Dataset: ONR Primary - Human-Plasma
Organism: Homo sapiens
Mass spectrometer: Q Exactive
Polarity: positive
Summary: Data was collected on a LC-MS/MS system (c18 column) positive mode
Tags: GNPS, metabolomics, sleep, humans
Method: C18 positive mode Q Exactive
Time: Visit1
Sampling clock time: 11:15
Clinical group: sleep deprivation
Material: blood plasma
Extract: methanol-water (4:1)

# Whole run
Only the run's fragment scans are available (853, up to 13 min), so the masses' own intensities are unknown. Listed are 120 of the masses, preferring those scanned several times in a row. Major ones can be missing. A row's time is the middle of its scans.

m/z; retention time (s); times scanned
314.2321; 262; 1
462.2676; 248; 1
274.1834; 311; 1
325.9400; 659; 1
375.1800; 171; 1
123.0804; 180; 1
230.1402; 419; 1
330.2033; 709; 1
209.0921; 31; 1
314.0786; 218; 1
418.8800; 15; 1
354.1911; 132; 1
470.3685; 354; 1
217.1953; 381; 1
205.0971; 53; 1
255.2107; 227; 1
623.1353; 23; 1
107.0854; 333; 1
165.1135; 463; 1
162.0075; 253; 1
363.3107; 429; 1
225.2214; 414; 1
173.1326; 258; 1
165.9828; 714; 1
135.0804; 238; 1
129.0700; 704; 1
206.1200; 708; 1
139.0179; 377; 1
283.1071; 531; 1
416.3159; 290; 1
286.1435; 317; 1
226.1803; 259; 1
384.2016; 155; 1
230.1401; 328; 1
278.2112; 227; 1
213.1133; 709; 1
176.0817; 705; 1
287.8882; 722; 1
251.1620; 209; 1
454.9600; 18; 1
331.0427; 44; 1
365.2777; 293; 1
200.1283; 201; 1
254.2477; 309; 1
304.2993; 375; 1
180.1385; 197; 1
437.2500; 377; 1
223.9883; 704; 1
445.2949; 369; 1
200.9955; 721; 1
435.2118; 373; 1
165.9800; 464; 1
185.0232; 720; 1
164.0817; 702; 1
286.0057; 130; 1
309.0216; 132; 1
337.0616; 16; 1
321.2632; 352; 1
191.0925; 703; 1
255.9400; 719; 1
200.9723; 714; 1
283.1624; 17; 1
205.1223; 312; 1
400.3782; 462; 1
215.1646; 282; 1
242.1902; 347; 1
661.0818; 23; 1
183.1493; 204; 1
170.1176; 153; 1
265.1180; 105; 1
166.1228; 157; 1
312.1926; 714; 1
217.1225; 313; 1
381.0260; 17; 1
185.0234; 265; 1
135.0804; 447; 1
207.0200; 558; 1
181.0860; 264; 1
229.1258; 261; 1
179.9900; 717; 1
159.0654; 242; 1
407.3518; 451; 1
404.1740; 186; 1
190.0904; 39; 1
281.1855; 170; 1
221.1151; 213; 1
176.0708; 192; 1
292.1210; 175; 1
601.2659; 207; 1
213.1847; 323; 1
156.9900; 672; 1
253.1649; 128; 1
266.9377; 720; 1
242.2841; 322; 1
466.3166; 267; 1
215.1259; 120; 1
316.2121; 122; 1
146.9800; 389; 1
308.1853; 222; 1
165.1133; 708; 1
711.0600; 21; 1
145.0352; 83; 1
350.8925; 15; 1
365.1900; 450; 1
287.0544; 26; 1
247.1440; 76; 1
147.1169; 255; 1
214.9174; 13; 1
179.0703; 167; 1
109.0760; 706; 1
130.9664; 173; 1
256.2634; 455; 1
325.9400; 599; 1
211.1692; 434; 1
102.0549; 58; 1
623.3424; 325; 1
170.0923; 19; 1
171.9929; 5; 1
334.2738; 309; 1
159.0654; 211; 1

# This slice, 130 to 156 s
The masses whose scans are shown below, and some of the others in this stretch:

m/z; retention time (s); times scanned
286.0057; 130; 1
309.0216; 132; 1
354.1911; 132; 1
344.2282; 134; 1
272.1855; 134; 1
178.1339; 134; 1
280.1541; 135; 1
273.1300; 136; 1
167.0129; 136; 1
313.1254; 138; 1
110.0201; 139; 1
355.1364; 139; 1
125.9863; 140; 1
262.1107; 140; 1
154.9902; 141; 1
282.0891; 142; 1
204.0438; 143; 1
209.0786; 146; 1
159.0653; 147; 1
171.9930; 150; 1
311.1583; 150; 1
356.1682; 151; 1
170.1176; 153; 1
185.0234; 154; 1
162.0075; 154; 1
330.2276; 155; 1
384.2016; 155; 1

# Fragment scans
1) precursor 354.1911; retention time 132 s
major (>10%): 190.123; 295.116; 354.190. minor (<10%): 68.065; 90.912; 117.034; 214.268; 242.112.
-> Ion formula probably C18H28NO6+. (p = 0.65).
Annotated peaks:
  117.034 = C8H5O+
  190.123 = C12H16NO+
  354.190 = precursor
Ranked candidates for C18H27NO6 [M+H]+:
  COC1COC(=O)C(C)COC(=O)C2CCCN2C(=O)CC=CC1C: 18%
  COC1C=CCC(=O)N2CCCC2C(=O)OCC(C)C(=O)OCC1C: 5%
  none of these: 77%

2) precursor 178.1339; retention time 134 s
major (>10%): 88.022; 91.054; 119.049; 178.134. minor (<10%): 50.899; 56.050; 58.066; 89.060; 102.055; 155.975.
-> Ion formula probably C10H16N3+. This spectrum alone may not be enough to confirm it.

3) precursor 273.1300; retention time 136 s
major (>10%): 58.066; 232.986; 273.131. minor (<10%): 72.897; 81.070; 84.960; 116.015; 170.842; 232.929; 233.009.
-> Reads as inorganic or metal-containing ion. A better scan would help confirm this. (p = 0.75)

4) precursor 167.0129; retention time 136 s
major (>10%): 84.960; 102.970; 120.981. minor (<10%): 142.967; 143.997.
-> Reads as inorganic or metal-containing ion. (p = 0.80)

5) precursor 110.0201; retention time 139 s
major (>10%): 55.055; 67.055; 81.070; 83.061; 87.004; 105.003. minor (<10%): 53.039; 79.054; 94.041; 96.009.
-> Reads as inorganic or metal-containing ion. A better scan would help confirm this. (p = 0.90)

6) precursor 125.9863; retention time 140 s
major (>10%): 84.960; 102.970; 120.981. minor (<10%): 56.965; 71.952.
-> Likely calcium adduct ion: CaC3H4NO2+. (p = 0.65)

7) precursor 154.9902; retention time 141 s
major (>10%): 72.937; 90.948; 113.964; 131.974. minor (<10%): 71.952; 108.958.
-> Reads as inorganic or metal-containing ion. (p = 0.80)

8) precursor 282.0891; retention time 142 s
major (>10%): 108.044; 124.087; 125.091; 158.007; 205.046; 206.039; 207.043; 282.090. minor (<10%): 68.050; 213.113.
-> Fragments with one fitting formula: 124.087 C6H10N3+, 108.044 C6H6NO+, 68.050 C4H6N+. No confident formula. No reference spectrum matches.

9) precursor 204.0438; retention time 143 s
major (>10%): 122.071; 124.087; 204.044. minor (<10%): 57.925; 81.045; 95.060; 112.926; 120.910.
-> Ion C6H10N3O3S+, likely [M+H]+ of C6H9N3O3S; structure open. (p = 0.90).
Annotated peaks:
  81.045 = C4H5N2+
  95.060 = C5H7N2+
  122.071 = C6H8N3+ loss of H2O3S
  124.087 = C6H10N3+ loss of SO3
  204.044 = precursor

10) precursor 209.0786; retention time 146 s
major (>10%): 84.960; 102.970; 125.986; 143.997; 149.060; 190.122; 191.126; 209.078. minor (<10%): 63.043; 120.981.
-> Ion formula probably C9H14NaO4+. This ion alone may not settle the call. Much of the strong signal is not assigned to this ion.

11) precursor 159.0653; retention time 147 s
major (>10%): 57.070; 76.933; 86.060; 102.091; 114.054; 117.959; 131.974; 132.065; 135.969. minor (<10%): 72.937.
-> Ion formula probably C7H11O4+. A better scan would help confirm this.

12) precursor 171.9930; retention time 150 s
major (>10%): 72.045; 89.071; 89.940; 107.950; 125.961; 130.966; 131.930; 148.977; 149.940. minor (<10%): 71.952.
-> Reads as inorganic or metal-containing ion. (p = 0.80)

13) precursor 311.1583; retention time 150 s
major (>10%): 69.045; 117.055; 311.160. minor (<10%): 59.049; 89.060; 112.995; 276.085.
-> Fragments with one fitting formula: 117.055 C5H9O3+, 89.060 C4H9O2+, 69.045 C3H5N2+, 59.049 C3H7O+. No confident formula. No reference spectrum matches.

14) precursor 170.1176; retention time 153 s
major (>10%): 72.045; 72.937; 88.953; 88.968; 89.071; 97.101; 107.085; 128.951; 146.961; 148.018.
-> The ion is C9H16NO2+. Much of the strong signal is not assigned to this ion.

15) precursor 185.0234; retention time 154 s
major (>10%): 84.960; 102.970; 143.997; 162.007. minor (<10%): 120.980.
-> Likely calcium adduct ion: CaC5H9N2O3+. (p = 0.93)

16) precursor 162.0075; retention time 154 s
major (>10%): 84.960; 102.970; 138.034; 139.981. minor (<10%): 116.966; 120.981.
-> Reads as inorganic or metal-containing ion. (p = 0.80)

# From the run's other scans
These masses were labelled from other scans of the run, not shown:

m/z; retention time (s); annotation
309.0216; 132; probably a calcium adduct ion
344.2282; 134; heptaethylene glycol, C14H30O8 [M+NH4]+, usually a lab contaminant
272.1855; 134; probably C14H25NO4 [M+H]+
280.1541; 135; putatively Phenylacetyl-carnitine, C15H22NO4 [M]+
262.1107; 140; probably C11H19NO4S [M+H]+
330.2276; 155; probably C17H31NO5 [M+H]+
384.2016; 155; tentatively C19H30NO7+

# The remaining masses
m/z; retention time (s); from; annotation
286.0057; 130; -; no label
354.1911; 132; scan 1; tentatively C18H28NO6+
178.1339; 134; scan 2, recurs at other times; tentatively C10H16N3+ (perhaps background, or a peak's tail)
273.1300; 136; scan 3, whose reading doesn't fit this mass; no label
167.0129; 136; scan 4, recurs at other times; probably an inorganic or metal-containing ion (perhaps background, or a peak's tail)
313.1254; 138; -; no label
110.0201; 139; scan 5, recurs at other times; probably an inorganic or metal-containing ion (perhaps background, or a peak's tail)
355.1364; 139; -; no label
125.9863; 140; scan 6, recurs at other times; probably a calcium adduct ion (perhaps background, or a peak's tail)
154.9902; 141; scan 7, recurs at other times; probably an inorganic or metal-containing ion (perhaps background, or a peak's tail)
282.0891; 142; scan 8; no label
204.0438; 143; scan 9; probably C6H9N3O3S [M+H]+
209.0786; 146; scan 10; tentatively C9H14NaO4+ (the spectrum may be mixed)
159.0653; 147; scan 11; tentatively C7H11O4+
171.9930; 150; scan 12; probably an inorganic or metal-containing ion
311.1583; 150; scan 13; no label
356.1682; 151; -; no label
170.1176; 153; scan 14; probably C9H16NO2+ (the spectrum may be mixed)
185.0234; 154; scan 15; probably a calcium adduct ion
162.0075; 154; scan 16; probably an inorganic or metal-containing ion